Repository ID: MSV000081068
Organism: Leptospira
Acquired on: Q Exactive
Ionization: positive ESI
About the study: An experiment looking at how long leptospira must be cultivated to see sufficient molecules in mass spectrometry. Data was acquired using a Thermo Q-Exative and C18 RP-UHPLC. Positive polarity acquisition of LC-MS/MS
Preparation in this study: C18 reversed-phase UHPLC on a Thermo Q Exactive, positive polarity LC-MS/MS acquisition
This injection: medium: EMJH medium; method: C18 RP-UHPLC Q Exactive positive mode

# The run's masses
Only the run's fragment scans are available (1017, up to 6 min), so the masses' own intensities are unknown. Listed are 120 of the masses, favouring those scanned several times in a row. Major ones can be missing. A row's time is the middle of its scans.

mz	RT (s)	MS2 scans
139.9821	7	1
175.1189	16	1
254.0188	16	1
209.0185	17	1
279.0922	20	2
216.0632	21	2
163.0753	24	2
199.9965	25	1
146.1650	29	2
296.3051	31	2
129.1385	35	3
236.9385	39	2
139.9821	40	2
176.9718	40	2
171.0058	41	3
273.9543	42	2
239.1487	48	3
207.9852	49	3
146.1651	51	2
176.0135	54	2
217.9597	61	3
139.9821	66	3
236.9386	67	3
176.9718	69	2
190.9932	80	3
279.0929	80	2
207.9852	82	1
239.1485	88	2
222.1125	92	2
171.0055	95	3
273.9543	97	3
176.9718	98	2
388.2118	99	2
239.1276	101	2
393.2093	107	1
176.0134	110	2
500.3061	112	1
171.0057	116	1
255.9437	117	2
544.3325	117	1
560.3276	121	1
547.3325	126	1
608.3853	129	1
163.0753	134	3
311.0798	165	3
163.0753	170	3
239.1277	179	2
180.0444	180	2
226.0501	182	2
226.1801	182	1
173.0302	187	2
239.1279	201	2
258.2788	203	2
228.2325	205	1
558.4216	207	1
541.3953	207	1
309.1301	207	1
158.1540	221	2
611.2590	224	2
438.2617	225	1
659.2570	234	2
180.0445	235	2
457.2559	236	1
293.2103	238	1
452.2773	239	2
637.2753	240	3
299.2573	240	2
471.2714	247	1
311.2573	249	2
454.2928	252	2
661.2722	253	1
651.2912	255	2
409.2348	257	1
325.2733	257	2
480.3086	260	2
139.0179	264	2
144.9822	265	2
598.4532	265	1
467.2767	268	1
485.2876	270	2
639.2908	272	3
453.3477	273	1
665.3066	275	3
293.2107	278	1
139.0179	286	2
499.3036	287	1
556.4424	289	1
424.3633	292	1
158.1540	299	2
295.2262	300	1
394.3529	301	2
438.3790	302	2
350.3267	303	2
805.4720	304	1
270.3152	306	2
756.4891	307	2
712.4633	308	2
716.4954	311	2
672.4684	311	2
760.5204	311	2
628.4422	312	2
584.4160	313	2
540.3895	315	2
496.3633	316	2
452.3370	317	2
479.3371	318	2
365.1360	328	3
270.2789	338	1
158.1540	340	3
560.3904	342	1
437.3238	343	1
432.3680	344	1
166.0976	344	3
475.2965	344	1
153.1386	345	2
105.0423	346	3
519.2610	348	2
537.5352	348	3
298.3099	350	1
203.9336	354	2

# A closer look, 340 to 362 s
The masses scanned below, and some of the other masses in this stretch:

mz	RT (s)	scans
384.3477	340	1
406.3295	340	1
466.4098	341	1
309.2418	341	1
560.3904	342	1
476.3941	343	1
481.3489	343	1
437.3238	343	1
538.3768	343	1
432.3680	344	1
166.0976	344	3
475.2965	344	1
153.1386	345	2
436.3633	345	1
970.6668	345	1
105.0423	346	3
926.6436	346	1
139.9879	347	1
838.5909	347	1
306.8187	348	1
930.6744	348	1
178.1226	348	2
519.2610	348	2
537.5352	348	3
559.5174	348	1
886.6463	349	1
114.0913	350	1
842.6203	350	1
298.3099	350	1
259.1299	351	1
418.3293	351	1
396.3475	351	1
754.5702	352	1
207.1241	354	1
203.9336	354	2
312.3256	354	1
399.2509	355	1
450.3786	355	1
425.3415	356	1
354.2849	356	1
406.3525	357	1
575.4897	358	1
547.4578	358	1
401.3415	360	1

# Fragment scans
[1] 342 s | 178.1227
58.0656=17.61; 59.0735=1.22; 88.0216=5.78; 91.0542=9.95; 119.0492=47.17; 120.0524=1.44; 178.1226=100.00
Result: Ion formula C11H16NO+; adduct and structure open. Likely class: Benzene and substituted derivatives.
Assigned peaks:
m/z 58.0656 C3H8N+ (C8H8O lost)
m/z 91.0542 C7H7+ (C4H9NO lost)
m/z 119.0492 C8H7O+ (C3H9N lost)
m/z 178.1226 C11H16NO+ (precursor)
Structure candidates for C11H16NO [M]+, most likely first:
(3-formylphenyl)methyl-trimethylazanium, C[N+](C)(C)Cc1cccc(C=O)c1: 34%
(2-formylphenyl)methyl-trimethylazanium, C[N+](C)(C)Cc1ccccc1C=O: 27%
trimethyl(phenacyl)azanium, C[N+](C)(C)CC(=O)c1ccccc1: 16%
(4-formylphenyl)methyl-trimethylazanium, C[N+](C)(C)Cc1ccc(C=O)cc1: 4%
other: 19%

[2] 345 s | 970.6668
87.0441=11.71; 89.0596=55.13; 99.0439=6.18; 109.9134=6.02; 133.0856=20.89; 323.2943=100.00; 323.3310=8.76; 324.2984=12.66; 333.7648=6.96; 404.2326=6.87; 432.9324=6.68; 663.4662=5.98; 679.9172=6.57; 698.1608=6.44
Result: Small ions: 133.0856 C6H13O3+, 99.0439 C5H7O2+, 89.0596 C4H9O2+, 87.0441 C4H7O2+. Possible markers: 133.0856 (polyethylene glycol unit), 89.0596 (polyethylene glycol unit). Formula: undetermined. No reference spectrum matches.

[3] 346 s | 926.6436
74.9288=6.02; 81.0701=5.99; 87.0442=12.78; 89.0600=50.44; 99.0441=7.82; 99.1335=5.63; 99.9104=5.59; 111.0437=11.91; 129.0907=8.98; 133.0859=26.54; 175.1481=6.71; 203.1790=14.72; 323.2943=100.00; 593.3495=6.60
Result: Small ions: 133.0859 C6H13O3+, 129.0907 C7H13O2+, 99.0441 C5H7O2+, 89.0600 C4H9O2+, 87.0442 C4H7O2+, 81.0701 C6H9+. Possible markers: 133.0859 (polyethylene glycol unit), 89.0600 (polyethylene glycol unit). Formula: undetermined. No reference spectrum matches.

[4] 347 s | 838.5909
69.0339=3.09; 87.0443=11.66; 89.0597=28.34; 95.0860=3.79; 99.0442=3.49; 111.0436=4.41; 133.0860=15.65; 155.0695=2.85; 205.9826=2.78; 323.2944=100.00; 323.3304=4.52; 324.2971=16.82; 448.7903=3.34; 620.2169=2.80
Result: Small ions: 133.0860 C6H13O3+, 89.0597 C4H9O2+, 87.0443 C4H7O2+. Possible markers: 133.0860 (polyethylene glycol unit), 89.0597 (polyethylene glycol unit). Formula: undetermined. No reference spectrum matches.

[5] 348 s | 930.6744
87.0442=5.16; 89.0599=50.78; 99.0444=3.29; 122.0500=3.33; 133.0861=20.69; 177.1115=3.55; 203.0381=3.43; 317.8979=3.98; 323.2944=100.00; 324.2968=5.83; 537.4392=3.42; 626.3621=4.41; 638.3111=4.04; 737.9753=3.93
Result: Small ions: 133.0861 C6H13O3+, 89.0599 C4H9O2+, 87.0442 C4H7O2+. Possible markers: 133.0861 (polyethylene glycol unit), 89.0599 (polyethylene glycol unit). Formula: undetermined. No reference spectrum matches.

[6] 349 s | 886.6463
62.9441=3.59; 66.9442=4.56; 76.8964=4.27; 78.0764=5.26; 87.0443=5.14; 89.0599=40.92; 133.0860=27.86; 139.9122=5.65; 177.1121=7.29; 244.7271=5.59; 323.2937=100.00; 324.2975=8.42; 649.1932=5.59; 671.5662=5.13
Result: Small ions: 133.0860 C6H13O3+, 89.0599 C4H9O2+, 87.0443 C4H7O2+. Possible markers: 133.0860 (polyethylene glycol unit), 89.0599 (polyethylene glycol unit). Formula: undetermined. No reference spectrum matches.

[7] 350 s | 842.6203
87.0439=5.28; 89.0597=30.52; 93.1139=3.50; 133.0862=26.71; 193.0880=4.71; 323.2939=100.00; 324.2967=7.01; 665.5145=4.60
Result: Small ions: 133.0862 C6H13O3+, 89.0597 C4H9O2+, 87.0439 C4H7O2+. Possible markers: 133.0862 (polyethylene glycol unit), 89.0597 (polyethylene glycol unit). Formula: undetermined. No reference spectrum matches.

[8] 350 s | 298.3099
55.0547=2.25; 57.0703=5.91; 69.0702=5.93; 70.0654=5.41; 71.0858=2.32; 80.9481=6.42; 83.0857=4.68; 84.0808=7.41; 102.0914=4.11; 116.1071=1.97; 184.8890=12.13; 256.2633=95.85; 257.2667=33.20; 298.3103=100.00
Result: Likely formula C19H39NO ([M+H]+, ion C19H40NO+).
Assigned peaks:
m/z 57.0703 C4H9+
m/z 69.0702 C5H9+
m/z 70.0654 C4H8N+
m/z 83.0857 C6H11+
m/z 84.0808 C5H10N+
m/z 102.0914 C5H12NO+ (C14H28 lost)
m/z 256.2633 C16H34NO+ (C3H6 lost)
m/z 298.3103 C19H40NO+ (precursor)

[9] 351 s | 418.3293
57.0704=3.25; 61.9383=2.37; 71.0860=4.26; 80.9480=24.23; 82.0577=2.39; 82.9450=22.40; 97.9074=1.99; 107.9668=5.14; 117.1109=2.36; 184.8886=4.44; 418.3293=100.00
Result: Ion formula probably C24H45NNaO3+. Another ion of the same compound would help confirm this.

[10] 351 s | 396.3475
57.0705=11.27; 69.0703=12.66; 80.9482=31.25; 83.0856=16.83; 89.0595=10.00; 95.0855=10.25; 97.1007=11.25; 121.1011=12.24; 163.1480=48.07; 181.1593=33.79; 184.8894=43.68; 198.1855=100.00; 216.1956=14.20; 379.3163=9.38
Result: Ion formula C24H46NO3+; adduct and structure open.
Assigned peaks:
m/z 57.0705 C4H9+
m/z 69.0703 C5H9+
m/z 83.0856 C6H11+
m/z 95.0855 C7H11+
m/z 97.1007 C7H13+
m/z 121.1011 C9H13+
m/z 163.1480 C12H19+
m/z 181.1593 C12H21O+
m/z 198.1855 C12H24NO+ (C12H22O2 lost)
m/z 216.1956 C12H26NO2+ (C12H20O lost)

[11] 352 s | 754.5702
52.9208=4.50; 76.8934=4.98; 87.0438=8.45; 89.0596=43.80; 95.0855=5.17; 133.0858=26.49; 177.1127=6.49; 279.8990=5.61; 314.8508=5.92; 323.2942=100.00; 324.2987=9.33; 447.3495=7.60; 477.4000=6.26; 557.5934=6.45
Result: Small ions: 133.0858 C6H13O3+, 95.0855 C7H11+, 89.0596 C4H9O2+, 87.0438 C4H7O2+. Possible markers: 133.0858 (polyethylene glycol unit), 89.0596 (polyethylene glycol unit). Formula: undetermined. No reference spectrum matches.

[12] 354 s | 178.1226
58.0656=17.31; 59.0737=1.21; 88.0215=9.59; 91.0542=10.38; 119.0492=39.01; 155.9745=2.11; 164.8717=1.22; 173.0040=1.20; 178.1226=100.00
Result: Ion formula C11H16NO+; adduct and structure open. Likely class: Benzene and substituted derivatives.
Assigned peaks:
m/z 58.0656 C3H8N+ (C8H8O lost)
m/z 91.0542 C7H7+ (C4H9NO lost)
m/z 119.0492 C8H7O+ (C3H9N lost)
m/z 178.1226 C11H16NO+ (precursor)
Structure candidates for C11H16NO [M]+, most likely first:
(3-formylphenyl)methyl-trimethylazanium, C[N+](C)(C)Cc1cccc(C=O)c1: 34%
(2-formylphenyl)methyl-trimethylazanium, C[N+](C)(C)Cc1ccccc1C=O: 27%
trimethyl(phenacyl)azanium, C[N+](C)(C)CC(=O)c1ccccc1: 16%
(4-formylphenyl)methyl-trimethylazanium, C[N+](C)(C)Cc1ccc(C=O)cc1: 4%
other: 19%

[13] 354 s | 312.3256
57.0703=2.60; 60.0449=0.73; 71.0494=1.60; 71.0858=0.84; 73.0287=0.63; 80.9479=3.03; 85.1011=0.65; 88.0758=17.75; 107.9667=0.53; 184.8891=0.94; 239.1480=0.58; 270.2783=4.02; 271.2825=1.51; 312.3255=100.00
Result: Likely formula C20H41NO ([M+H]+, ion C20H42NO+).
Assigned peaks:
m/z 57.0703 C4H9+
m/z 60.0449 C2H6NO+
m/z 71.0494 C4H7O+
m/z 71.0858 C5H11+
m/z 88.0758 C4H10NO+
m/z 270.2783 C17H36NO+ (C3H6 lost)
m/z 312.3255 C20H42NO+ (precursor)
Structure candidates for C20H41NO [M+H]+, most likely first:
N-hexadecylbutanamide, CCCCCCCCCCCCCCCCNC(=O)CCC: 35%
N-hexadecyl-2-methylpropanamide, CCCCCCCCCCCCCCCCNC(=O)C(C)C: 4%
other: 61%

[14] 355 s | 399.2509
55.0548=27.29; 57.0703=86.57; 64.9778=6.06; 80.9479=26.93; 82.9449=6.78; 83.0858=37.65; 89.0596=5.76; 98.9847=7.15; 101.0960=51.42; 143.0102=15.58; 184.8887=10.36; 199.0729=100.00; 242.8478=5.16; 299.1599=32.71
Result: Tri(butoxyethyl)phosphate, CCCCOCCOP(=O)(OCCOCCCC)OCCOCCCC or a close isomer (C18H39O7P, [M+H]+). Likely class: Organic phosphoric acids and derivatives.
Assigned peaks:
m/z 55.0548 C4H7+
m/z 57.0703 C4H9+
m/z 83.0858 C6H11+
m/z 89.0596 C4H9O2+
m/z 98.9847 H4O4P+
m/z 101.0960 C6H13O+
m/z 143.0102 C2H8O5P+
m/z 199.0729 C6H16O5P+
Structure candidates for C18H39O7P [M+H]+, most likely first:
Tri(butoxyethyl)phosphate, CCCCOCCOP(=O)(OCCOCCCC)OCCOCCCC: 48%
other: 52%

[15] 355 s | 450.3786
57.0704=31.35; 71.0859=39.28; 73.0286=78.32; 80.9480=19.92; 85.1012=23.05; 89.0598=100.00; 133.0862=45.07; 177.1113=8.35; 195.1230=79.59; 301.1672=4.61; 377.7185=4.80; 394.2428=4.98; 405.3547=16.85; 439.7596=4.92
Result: Likely formula C24H48O6 ([M+NH4]+, ion C24H52NO6+). Likely class: Carboxylic acids and derivatives.
Assigned peaks:
m/z 57.0704 C4H9+
m/z 71.0859 C5H11+
m/z 73.0286 C3H5O2+
m/z 85.1012 C6H13+
m/z 195.1230 C8H19O5+
Structure candidates for C24H48O6 [M+NH4]+, most likely first:
CCCCCCCCCCCCCCCOCCOCCOCCOCCOC=O (in silico): 20%
other: 80%

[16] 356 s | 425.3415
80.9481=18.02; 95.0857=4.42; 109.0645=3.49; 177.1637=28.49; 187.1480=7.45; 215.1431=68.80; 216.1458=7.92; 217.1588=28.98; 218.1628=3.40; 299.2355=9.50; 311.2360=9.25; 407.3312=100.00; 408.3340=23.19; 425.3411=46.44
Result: Ion formula C29H45O2+; adduct and structure open.
Assigned peaks:
m/z 95.0857 C7H11+
m/z 177.1637 C13H21+
m/z 187.1480 C14H19+
m/z 215.1431 C15H19O+
m/z 217.1588 C15H21O+
m/z 311.2360 C22H31O+ (C7H14O lost)
m/z 407.3312 C29H43O+ (H2O lost)
m/z 425.3411 C29H45O2+ (precursor)

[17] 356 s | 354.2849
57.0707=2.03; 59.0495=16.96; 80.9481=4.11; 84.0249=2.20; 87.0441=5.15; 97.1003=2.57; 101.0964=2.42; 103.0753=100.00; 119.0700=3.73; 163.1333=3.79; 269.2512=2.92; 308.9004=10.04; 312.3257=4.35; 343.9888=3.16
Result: Likely formula C17H36O6 ([M+NH4]+, ion C17H40NO6+). Likely class: Organooxygen compounds.
Assigned peaks:
m/z 59.0495 C3H7O+
m/z 87.0441 C4H7O2+
m/z 103.0753 C5H11O2+
Structure candidates for C17H36O6 [M+NH4]+, most likely first:
CCCCOCCOCCOCOCCOCCOCCCC: 24%
other: 76%

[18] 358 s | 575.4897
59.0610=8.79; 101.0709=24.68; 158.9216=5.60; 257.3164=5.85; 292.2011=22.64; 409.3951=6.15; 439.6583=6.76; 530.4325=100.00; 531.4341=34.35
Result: Neutral losses: C2H7N to 530.4325. Small ions: 101.0709 C4H9N2O+, 59.0610 C2H7N2+. Formula: undetermined. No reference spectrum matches.

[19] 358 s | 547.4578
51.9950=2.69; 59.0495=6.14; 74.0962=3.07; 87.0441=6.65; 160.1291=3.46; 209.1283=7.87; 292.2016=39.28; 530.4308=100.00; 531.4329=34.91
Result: Likely formula C32H55N3O3 ([M+NH4]+, ion C32H59N4O3+).
Assigned peaks:
m/z 59.0495 C3H7O+
m/z 87.0441 C4H7O2+
m/z 209.1283 C11H17N2O2+
m/z 292.2016 C16H26N3O2+
m/z 530.4308 C32H56N3O3+ (NH3 lost)
Structure candidates for C32H55N3O3 [M+NH4]+, most likely first:
CCCCCCCCCCCCCCCC(=O)Nc1cc(NC(=O)C(C)(C)C)cc(NC(=O)C(C)(C)C)c1 (in silico): 18%
other: 82%

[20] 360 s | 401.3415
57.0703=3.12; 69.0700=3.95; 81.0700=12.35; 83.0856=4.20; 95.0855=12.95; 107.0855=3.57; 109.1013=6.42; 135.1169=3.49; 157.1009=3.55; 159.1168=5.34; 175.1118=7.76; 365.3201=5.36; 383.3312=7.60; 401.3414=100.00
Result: Likely 7-Oxocholesterol, CC(C)CCCC(C)C1CCC2C3C(=O)C=C4CC(O)CCC4(C)C3CCC12C or a close isomer (C27H44O2, [M+H]+). Likely class: Steroids and steroid derivatives.
Assigned peaks:
m/z 57.0703 C4H9+
m/z 69.0700 C5H9+
m/z 81.0700 C6H9+
m/z 83.0856 C6H11+
m/z 95.0855 C7H11+
m/z 107.0855 C8H11+
m/z 109.1013 C8H13+
m/z 135.1169 C10H15+
m/z 157.1009 C12H13+
m/z 159.1168 C12H15+
m/z 175.1118 C12H15O+
m/z 365.3201 C27H41+ (2 H2O lost)
m/z 383.3312 C27H43O+ (H2O lost)
m/z 401.3414 C27H45O2+ (precursor)
Structure candidates for C27H44O2 [M+H]+, most likely first:
7-Oxocholesterol, CC(C)CCCC(C)C1CCC2C3C(=O)C=C4CC(O)CCC4(C)C3CCC12C: 45%
CC(C)CCCC(C)C1CCC2C3C(=O)C4OC45CCCCC5(C)C3CCC12C: 6%
7-Dehydrocholesterol 5,6-oxide, CC(C)CCCC(C)C1CCC2C3=CC4OC45CC(O)CCC5(C)C3CCC21C: 4%
other: 45%

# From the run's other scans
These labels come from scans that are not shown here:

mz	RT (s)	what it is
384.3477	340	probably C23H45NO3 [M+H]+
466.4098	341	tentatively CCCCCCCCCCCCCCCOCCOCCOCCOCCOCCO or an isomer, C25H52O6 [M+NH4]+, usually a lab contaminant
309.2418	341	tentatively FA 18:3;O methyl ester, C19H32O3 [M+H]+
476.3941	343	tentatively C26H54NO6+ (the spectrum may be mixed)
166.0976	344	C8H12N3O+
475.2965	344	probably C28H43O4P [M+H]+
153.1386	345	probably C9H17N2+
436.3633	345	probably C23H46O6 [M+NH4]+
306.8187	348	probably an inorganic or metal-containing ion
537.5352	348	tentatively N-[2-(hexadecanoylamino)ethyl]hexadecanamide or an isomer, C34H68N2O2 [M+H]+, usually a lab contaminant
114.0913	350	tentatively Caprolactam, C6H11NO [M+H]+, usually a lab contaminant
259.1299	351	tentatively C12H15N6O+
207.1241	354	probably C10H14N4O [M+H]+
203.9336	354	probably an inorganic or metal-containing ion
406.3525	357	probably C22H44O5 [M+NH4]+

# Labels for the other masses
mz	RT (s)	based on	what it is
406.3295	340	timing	probably [M+Na]+ of the molecule that gives 384.3477 (C23H45NO3)
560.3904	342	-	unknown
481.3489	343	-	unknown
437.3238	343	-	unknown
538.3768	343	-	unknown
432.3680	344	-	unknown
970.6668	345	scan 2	unknown
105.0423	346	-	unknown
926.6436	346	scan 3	unknown
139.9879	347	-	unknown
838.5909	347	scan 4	unknown
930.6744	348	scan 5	unknown
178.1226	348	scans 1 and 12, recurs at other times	C11H16NO+ (perhaps background, or a peak's tail)
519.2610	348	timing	probably [M+2Na-H]+ of the molecule that gives 475.2965 (C28H43O4P)
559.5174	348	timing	probably [M+Na]+ of the molecule that gives 537.5352 (tentatively N-[2-(hexadecanoylamino)ethyl]hexadecanamide or an isomer), usually a lab contaminant
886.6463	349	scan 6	unknown
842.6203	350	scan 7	unknown
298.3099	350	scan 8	probably C19H39NO [M+H]+
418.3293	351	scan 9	tentatively C24H45NNaO3+
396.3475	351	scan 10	C24H46NO3+
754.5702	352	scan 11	unknown
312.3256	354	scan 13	probably C20H41NO [M+H]+
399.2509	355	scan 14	Tri(butoxyethyl)phosphate or an isomer, C18H39O7P [M+H]+, usually a lab contaminant
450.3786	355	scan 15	probably C24H48O6 [M+NH4]+
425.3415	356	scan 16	C29H45O2+
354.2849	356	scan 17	probably C17H36O6 [M+NH4]+
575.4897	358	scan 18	unknown
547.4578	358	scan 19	probably C32H55N3O3 [M+NH4]+
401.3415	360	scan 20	likely 7-Oxocholesterol or an isomer, C27H44O2 [M+H]+

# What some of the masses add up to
- At 340 s, 2 masses probably come from one molecule, C23H45NO3: 384.3477 [M+H]+ and 406.3295 [M+Na]+.
- At 344 s, 2 masses probably come from one molecule, C28H43O4P: 475.2965 [M+H]+ and 519.2610 [M+2Na-H]+.
- At 348 s, 2 masses probably come from one molecule, tentatively N-[2-(hexadecanoylamino)ethyl]hexadecanamide or an isomer (C34H68N2O2), usually a lab contaminant: 537.5352 [M+H]+ and 559.5174 [M+Na]+.